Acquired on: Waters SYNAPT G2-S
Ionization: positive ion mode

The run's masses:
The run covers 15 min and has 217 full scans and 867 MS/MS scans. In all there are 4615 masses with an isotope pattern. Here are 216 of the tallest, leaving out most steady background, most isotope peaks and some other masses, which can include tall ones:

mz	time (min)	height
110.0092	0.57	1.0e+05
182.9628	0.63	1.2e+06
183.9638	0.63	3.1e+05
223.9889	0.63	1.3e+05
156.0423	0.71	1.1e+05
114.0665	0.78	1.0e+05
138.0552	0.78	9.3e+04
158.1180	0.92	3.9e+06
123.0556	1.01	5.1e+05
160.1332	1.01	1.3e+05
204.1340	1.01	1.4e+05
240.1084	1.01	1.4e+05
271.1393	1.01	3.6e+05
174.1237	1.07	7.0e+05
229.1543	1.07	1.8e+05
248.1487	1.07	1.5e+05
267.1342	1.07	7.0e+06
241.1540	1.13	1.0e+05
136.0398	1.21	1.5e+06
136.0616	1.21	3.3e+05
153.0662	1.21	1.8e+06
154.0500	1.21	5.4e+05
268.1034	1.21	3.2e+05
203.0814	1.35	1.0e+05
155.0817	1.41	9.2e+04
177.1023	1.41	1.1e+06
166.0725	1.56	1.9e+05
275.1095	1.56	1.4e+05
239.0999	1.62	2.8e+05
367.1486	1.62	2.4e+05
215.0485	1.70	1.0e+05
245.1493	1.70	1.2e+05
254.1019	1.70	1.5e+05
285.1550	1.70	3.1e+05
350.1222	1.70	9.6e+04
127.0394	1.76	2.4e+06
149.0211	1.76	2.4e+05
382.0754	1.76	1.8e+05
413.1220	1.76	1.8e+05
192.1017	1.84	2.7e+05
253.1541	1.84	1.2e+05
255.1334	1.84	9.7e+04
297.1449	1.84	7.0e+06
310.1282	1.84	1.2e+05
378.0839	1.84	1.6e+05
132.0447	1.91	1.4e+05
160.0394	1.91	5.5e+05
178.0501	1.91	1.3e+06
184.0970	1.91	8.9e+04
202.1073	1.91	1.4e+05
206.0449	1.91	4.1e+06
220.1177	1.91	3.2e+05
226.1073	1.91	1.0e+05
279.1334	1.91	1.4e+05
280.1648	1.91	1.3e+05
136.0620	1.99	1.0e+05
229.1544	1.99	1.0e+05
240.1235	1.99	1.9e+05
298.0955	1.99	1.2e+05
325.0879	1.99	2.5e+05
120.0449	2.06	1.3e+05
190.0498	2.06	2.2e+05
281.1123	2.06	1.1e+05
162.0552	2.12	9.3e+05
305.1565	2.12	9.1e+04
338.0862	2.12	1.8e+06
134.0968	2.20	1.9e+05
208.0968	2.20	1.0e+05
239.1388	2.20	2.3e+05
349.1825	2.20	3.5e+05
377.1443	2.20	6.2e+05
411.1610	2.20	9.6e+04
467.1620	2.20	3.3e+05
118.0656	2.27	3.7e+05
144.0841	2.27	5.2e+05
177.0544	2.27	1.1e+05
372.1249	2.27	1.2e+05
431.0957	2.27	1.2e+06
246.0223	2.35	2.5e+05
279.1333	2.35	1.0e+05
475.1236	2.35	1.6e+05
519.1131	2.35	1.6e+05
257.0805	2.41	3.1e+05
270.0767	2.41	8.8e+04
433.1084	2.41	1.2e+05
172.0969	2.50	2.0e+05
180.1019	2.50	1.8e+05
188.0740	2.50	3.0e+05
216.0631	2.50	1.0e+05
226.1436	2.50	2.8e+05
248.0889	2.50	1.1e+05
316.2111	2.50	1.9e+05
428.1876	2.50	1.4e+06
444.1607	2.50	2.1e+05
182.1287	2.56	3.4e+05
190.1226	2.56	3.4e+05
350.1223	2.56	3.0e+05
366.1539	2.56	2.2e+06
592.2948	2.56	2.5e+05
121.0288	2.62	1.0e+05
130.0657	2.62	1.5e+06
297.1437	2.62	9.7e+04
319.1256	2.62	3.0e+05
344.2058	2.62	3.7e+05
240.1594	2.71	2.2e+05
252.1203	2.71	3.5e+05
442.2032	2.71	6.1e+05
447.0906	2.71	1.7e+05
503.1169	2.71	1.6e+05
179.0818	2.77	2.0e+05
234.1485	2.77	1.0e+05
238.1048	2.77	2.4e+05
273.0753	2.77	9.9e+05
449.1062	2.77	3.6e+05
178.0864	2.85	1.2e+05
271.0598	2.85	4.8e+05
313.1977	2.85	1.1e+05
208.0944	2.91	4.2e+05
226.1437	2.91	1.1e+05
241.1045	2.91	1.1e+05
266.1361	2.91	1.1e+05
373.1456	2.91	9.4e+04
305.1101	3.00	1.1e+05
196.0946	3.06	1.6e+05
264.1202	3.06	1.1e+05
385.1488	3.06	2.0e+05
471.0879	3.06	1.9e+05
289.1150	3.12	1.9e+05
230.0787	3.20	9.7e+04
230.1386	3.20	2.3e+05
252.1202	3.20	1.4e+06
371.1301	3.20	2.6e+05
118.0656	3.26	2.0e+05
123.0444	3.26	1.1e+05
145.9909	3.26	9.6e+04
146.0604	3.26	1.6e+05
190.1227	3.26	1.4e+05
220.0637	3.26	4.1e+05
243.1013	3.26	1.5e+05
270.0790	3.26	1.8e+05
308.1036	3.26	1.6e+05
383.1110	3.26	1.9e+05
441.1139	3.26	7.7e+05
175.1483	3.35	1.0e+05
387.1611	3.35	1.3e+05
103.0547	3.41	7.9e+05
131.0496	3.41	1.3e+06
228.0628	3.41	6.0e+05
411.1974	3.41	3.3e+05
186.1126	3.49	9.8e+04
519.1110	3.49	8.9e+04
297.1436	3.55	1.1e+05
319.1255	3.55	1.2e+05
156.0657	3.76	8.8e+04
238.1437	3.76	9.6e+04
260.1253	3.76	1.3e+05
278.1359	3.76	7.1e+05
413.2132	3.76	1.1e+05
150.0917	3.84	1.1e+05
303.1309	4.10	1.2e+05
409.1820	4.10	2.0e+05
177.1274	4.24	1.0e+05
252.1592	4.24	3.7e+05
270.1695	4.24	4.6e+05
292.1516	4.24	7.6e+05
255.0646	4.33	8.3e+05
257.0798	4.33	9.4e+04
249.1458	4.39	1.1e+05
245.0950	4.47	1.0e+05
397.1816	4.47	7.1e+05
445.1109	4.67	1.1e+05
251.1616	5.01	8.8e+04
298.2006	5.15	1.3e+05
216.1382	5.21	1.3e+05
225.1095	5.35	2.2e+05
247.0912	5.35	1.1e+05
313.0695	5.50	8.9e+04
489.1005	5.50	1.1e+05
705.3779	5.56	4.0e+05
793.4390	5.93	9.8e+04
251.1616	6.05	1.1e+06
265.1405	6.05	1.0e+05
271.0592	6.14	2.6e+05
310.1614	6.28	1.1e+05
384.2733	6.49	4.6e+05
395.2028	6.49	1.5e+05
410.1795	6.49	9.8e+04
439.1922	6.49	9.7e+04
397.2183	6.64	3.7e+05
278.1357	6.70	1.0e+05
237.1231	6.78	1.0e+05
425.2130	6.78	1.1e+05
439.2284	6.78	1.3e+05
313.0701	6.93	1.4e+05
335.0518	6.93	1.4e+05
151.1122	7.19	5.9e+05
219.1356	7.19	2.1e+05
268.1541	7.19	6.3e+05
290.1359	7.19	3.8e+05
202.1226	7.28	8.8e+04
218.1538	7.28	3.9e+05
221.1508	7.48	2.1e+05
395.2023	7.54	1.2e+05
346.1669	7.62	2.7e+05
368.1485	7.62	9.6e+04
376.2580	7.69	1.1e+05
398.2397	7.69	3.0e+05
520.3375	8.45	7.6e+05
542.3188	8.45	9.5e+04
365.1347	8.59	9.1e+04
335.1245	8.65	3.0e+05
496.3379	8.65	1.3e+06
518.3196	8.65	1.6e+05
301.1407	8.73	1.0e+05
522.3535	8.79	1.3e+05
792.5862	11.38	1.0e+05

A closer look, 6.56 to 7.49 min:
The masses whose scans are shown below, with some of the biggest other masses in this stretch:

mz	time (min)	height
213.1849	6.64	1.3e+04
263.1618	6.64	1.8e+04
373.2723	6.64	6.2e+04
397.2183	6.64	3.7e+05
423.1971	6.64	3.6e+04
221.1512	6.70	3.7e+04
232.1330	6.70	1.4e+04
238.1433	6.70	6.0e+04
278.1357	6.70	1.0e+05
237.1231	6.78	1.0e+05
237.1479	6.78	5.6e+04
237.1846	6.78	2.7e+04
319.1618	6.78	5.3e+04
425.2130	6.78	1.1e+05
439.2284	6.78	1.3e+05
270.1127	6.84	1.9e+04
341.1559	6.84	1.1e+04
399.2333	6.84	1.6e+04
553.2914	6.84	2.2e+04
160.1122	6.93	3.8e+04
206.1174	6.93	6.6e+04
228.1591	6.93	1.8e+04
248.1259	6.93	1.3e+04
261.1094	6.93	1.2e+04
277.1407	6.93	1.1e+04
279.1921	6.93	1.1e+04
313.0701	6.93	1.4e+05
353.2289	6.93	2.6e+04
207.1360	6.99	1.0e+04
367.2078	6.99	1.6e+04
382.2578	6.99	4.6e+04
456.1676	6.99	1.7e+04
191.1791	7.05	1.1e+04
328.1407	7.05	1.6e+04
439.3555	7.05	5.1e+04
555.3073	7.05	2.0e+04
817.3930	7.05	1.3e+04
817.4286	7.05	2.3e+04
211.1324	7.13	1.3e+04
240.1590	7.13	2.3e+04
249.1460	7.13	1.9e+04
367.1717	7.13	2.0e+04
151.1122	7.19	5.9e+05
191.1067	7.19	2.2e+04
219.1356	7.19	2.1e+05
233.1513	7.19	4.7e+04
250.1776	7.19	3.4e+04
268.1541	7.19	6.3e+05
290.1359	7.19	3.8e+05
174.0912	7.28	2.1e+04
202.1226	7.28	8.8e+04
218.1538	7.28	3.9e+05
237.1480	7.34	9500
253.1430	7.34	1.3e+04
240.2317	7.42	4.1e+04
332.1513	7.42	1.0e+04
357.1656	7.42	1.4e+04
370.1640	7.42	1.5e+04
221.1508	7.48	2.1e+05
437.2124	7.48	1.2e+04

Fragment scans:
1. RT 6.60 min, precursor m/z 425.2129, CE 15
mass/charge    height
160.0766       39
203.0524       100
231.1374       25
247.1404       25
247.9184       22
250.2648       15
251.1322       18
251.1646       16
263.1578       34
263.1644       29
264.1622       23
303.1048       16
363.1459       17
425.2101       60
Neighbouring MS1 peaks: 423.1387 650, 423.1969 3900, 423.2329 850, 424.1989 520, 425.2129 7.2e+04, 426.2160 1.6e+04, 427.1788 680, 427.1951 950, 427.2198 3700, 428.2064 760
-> Precursor loses C6H10O5 to 263.1578.

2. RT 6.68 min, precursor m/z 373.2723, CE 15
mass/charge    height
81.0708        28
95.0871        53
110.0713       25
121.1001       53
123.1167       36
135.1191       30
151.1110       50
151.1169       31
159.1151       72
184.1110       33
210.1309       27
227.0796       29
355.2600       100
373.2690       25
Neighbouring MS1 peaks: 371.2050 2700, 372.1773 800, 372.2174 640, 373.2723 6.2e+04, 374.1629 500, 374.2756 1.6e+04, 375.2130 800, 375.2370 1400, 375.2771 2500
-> Tentative composition C24H37O3+. This scan alone may not settle the call. Much of the strong signal is not assigned to this ion.

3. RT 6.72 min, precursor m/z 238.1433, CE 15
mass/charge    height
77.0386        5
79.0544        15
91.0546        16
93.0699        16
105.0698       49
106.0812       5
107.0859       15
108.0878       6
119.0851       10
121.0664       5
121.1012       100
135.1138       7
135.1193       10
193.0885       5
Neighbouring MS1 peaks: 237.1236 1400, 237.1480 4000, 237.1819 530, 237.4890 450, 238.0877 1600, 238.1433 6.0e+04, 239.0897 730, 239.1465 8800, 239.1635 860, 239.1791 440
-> Tentative composition C13H20NO3+. (p = 0.83).
Peaks: 77.0386 = C6H5+ | 79.0544 = C6H7+ | 91.0546 = C7H7+ | 93.0699 = C7H9+ | 105.0698 = C8H9+ | 107.0859 = C8H11+ | 119.0851 = C9H11+ | 121.1012 = C9H13+

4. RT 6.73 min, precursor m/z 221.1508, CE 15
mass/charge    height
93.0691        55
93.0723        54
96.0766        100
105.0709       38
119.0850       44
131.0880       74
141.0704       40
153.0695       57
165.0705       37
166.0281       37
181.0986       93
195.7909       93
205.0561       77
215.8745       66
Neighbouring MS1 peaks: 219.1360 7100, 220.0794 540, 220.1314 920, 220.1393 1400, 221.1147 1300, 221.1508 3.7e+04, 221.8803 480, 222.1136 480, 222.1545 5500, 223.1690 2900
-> No confident match or formula.

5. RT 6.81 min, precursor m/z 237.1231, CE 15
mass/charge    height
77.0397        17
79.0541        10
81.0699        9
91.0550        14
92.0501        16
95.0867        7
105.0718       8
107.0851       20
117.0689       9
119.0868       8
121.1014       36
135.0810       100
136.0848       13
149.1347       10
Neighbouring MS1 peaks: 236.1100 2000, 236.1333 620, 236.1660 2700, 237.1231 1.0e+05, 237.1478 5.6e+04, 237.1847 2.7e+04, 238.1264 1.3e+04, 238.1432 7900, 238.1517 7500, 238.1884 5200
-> Tentative composition C12H17N2O3+. (p = 0.69).
Peaks: 77.0397 = C6H5+ | 79.0541 = C6H7+ | 81.0699 = C6H9+ | 91.0550 = C7H7+ | 92.0501 = C6H6N+ | 95.0867 = C7H11+ | 107.0851 = C8H11+ | 117.0689 = C9H9+ | 119.0868 = C9H11+ | 121.1014 = C9H13+ | 135.0810 = C9H11O+

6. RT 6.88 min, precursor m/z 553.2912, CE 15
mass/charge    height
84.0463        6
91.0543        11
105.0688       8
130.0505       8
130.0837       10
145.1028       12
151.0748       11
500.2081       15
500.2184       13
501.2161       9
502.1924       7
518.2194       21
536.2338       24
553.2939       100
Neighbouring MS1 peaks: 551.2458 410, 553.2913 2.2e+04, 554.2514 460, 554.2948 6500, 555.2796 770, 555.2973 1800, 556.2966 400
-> Low-mass fragments fit 91.0543 C7H7+. Commonly read as 91.0543 (benzyl or tropylium), though other structures fit.

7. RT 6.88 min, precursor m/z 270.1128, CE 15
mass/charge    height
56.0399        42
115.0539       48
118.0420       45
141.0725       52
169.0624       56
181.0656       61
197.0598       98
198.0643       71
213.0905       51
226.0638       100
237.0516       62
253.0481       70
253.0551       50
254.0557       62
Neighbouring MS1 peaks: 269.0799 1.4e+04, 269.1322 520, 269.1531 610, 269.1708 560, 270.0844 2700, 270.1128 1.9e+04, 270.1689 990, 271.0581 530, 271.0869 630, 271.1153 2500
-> No confident match or formula.

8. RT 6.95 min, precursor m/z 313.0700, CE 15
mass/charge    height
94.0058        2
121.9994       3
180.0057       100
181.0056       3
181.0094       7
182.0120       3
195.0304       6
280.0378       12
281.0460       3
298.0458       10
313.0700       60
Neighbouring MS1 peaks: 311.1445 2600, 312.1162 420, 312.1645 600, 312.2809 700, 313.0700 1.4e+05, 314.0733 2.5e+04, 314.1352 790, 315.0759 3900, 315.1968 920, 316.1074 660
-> Ion C17H13O6+, likely [M+H]+ of C17H12O6; structure open. (p = 0.97).
Peaks: 195.0304 = C9H7O5+ | 313.0700 = C17H13O6+ precursor
Structure candidates for C17H12O6 [M+H]+, most likely first: Betavulgarin, COc1c2c(cc3occ(-c4ccccc4O)c(=O)c13)OCO2 18% | Irisone A, COc1ccccc1-c1coc2cc3c(c(O)c2c1=O)OCO3 5% | COc1c2c(cc3oc(-c4ccccc4O)cc(=O)c13)OCO2 (in silico) 4% | other 73%

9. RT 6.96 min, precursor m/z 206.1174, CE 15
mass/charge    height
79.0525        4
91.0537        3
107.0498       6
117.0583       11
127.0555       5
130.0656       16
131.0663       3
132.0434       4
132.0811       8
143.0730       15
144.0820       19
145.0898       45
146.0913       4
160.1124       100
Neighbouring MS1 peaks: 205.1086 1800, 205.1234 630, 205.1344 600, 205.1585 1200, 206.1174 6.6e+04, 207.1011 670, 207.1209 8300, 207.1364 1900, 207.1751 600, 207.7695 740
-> Ion C12H16NO2+, likely [M+H]+ of C12H15NO2; structure open. (p = 0.91).
Peaks: 107.0498 = C7H7O+ | 127.0555 = C10H7+ | 130.0656 = C9H8N+ | 132.0434 = C8H6NO+ | 132.0811 = C9H10N+ | 144.0820 = C10H10N+ | 160.1124 = C11H14N+

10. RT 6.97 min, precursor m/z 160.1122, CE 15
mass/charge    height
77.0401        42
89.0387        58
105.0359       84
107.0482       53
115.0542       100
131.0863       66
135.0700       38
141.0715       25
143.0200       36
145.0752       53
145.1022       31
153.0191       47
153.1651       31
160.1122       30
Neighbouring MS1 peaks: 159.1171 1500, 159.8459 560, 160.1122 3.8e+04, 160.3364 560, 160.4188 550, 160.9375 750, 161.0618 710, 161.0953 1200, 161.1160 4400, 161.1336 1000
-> Tentative composition C11H14N+.

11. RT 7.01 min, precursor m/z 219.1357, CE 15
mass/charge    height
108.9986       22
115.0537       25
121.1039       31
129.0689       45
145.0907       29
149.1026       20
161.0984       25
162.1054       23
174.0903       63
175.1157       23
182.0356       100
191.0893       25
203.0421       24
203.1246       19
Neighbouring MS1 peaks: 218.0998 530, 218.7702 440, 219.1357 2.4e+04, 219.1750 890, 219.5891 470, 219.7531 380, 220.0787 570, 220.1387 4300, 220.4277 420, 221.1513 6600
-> Unknown.

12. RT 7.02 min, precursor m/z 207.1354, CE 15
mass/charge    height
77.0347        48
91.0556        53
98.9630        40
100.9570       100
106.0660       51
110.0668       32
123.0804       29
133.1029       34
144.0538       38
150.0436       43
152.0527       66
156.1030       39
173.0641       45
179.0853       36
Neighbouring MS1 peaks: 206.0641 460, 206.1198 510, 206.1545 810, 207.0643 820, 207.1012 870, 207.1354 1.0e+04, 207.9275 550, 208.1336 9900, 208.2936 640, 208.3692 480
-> No annotation. The spectrum may be mixed.

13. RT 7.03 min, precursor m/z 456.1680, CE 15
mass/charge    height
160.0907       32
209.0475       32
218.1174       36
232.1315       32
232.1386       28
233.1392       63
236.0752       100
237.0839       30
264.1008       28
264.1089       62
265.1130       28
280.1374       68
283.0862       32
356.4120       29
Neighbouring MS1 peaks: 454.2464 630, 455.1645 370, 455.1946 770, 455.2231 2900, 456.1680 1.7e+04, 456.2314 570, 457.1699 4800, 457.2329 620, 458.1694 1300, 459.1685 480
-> Precursor loses C6H8O6 to 280.1374. Ranked ion formulas (unconfirmed): C21H30NO8S+ 0.20.

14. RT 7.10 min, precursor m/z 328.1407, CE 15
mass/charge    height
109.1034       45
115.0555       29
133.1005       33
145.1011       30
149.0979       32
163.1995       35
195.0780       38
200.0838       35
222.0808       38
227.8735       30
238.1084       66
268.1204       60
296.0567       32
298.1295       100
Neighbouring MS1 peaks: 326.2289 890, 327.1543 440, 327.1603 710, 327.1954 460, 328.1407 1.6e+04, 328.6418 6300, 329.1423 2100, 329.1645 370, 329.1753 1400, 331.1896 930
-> Precursor loses CH2O to 298.1295, C2H4O2 to 268.1204.

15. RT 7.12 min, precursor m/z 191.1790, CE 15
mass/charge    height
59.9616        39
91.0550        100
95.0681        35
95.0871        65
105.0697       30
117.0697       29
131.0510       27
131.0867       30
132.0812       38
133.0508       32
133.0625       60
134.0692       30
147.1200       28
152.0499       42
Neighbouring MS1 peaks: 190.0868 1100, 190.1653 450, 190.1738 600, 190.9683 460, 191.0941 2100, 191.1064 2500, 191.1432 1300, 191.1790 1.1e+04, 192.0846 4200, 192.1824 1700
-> Tentative composition C14H23+. Much of the strong signal is not assigned to this ion. The spectrum may be mixed.

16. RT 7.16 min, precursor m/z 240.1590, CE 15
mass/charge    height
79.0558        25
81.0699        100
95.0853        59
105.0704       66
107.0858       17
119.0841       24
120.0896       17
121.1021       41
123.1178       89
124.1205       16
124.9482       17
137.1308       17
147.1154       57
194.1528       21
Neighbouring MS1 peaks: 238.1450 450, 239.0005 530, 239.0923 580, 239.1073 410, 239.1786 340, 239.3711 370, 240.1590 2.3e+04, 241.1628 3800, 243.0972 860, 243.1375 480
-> Ion C13H22NO3+, likely [M+H]+ of C13H21NO3; structure open. (p = 0.84).
Peaks: 81.0699 = C6H9+ | 95.0853 = C7H11+ | 105.0704 = C8H9+ | 107.0858 = C8H11+ | 121.1021 = C9H13+ | 123.1178 = C9H15+ | 194.1528 = C12H20NO+

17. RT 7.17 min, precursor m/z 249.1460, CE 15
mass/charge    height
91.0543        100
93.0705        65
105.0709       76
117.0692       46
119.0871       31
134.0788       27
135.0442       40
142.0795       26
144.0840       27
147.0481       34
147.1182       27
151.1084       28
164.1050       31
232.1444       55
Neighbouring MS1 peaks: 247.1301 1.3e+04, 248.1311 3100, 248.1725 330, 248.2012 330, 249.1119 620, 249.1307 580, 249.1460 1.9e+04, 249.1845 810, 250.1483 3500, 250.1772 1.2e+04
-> Low-mass fragments fit 93.0705 C7H9+.

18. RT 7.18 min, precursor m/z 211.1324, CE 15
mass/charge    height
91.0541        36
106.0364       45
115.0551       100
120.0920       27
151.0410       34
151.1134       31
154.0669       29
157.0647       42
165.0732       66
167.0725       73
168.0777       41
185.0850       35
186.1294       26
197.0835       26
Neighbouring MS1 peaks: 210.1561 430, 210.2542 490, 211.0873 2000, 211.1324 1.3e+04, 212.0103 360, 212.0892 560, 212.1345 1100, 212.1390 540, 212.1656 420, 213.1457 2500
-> Unassigned.

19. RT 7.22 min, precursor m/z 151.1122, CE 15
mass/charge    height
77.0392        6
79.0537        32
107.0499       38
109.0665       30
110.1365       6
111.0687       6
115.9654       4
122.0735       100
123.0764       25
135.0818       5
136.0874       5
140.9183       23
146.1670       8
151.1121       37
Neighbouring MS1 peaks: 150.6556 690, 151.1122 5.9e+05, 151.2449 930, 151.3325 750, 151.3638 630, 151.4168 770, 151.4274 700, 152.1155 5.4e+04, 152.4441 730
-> Composition C10H15O+; not identified further. (p = 0.93).
Peaks: 77.0392 = C6H5+ | 79.0537 = C6H7+ | 107.0499 = C7H7O+ | 135.0818 = C9H11O+ | 151.1121 = C10H15O+ precursor

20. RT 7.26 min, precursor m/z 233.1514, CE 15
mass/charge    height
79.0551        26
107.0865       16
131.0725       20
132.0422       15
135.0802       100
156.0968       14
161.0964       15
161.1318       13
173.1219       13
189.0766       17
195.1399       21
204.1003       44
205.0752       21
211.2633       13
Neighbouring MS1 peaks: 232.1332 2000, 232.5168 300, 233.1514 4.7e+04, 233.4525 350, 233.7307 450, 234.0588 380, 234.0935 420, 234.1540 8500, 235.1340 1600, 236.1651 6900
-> Low-mass fragments fit 107.0865 C8H11+, 79.0551 C6H7+.

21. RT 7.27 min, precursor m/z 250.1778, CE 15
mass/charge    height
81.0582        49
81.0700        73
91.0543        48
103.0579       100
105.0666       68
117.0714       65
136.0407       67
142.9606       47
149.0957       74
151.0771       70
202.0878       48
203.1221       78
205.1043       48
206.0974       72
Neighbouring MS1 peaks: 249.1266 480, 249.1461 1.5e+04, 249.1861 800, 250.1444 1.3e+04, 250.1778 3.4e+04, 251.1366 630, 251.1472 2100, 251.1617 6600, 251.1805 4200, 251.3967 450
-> Low-mass fragments fit 81.0700 C6H9+.

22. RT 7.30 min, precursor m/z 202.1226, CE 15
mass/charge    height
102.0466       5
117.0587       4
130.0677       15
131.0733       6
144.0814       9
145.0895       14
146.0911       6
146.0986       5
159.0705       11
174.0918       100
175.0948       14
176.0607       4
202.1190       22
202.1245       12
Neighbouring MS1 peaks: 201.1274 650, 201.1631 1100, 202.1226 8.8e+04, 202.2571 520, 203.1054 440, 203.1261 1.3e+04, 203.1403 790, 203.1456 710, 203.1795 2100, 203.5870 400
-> Ion C13H16NO+, likely [M+H]+ of C13H15NO; structure open. (p = 0.87).
Peaks: 144.0814 = C10H10N+ | 174.0918 = C11H12NO+ | 202.1245 = C13H16NO+ precursor
Structure candidates for C13H15NO [M+H]+, most likely first: 6-ethoxy-2,4-dimethylquinoline, CCOc1ccc2nc(C)cc(C)c2c1 50% | other 50%

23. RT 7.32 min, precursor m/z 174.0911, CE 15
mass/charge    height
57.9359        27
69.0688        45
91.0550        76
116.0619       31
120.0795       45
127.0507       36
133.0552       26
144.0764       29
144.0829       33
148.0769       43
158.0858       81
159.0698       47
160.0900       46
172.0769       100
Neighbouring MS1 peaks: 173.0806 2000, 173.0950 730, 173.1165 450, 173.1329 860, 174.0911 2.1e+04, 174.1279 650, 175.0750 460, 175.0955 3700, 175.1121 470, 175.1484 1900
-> Tentative composition C11H12NO+. Possibly formed in the source.

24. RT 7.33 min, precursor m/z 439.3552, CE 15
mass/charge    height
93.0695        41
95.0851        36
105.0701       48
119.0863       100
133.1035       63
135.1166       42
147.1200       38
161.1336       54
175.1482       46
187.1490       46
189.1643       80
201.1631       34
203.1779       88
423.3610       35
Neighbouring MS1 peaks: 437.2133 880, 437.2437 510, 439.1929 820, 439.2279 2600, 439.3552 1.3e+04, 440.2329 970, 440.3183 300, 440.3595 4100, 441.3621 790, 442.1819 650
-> Tentative composition C30H47O2+. (p = 0.84).
Peaks: 93.0695 = C7H9+ | 95.0851 = C7H11+ | 105.0701 = C8H9+ | 119.0863 = C9H11+ | 135.1166 = C10H15+ | 161.1336 = C12H17+ | 175.1482 = C13H19+ | 187.1490 = C14H19+ | 189.1643 = C14H21+ | 201.1631 = C15H21+ | 203.1779 = C15H23+

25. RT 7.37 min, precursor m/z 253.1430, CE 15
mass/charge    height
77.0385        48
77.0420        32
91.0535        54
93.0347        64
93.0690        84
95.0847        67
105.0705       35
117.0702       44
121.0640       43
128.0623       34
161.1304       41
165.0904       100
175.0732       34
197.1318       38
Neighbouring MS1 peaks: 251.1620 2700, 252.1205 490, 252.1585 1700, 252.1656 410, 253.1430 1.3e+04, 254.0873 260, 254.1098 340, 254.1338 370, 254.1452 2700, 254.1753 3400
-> Tentative composition C14H21O4+. (p = 0.84).
Peaks: 77.0385 = C6H5+ | 91.0535 = C7H7+ | 93.0347 = C6H5O+ | 93.0690 = C7H9+ | 95.0847 = C7H11+ | 105.0705 = C8H9+ | 117.0702 = C9H9+ | 121.0640 = C8H9O+ | 165.0904 = C10H13O2+
Structure candidates for C14H20O4 [M+H]+, most likely first: Talaperoxide d, CC1(C)CCC(=O)C2(C)OOC3CC12CCC3=O 10% | other 90%

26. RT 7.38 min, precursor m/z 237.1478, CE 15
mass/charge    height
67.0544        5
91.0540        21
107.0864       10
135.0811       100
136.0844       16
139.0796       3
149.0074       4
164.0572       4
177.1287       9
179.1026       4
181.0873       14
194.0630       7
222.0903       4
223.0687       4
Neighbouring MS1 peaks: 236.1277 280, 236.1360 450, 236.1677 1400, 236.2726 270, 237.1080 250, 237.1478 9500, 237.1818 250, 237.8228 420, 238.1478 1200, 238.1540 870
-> Tentative composition C14H21O3+. (p = 0.81).
Peaks: 67.0544 = C5H7+ | 91.0540 = C7H7+ | 107.0864 = C8H11+ | 135.0811 = C9H11O+ | 177.1287 = C12H17O+ | 181.0873 = C10H13O3+

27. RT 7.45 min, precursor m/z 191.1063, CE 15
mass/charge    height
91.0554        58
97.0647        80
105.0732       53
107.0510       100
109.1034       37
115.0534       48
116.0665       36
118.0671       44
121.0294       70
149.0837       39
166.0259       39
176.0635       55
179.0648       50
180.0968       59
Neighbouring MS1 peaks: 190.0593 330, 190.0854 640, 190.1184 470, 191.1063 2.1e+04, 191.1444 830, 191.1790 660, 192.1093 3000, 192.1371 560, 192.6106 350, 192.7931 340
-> Tentative composition C12H15O2+. Much of the strong signal is not assigned to this ion.

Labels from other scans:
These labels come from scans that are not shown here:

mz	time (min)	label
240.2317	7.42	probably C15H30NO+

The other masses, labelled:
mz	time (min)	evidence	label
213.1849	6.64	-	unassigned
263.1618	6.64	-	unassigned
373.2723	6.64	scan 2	tentatively C24H37O3+ (the spectrum may be mixed)
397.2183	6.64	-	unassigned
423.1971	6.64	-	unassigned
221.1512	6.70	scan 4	unassigned
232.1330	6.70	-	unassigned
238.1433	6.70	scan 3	tentatively C13H20NO3+
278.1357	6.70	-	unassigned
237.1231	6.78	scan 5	tentatively C12H17N2O3+
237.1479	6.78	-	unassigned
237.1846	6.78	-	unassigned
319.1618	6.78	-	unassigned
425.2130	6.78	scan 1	unassigned
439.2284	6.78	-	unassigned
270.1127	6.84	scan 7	unassigned
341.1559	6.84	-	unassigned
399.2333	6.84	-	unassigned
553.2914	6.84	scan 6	unassigned
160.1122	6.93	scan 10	tentatively C11H14N+
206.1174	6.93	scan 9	probably C12H15NO2 [M+H]+
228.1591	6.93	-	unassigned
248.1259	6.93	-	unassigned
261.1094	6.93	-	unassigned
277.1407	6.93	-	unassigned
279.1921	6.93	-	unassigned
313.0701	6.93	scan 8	probably C17H12O6 [M+H]+
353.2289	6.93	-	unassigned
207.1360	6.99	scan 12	unassigned
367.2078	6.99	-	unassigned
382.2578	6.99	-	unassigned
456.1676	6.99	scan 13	unassigned
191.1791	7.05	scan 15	tentatively C14H23+ (the spectrum may be mixed)
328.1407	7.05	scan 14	unassigned
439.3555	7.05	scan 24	tentatively C30H47O2+
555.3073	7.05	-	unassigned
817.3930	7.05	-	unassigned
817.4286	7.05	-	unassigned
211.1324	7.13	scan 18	unassigned
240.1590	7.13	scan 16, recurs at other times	probably C13H21NO3 [M+H]+ (perhaps background, or a peak's tail)
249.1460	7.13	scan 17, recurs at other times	unassigned (perhaps background, or a peak's tail)
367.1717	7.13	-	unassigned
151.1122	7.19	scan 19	C10H15O+
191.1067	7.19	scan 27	tentatively C12H15O2+ (the spectrum may be mixed)
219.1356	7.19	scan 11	unassigned
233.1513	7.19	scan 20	unassigned
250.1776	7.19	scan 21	unassigned
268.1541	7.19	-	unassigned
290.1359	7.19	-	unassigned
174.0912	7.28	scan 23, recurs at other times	tentatively C11H12NO+ (perhaps background, or a peak's tail)
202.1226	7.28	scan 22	probably C13H15NO [M+H]+
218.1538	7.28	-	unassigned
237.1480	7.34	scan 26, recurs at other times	tentatively C14H21O3+ (perhaps background, or a peak's tail)
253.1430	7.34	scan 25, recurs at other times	tentatively C14H21O4+ (perhaps background, or a peak's tail)
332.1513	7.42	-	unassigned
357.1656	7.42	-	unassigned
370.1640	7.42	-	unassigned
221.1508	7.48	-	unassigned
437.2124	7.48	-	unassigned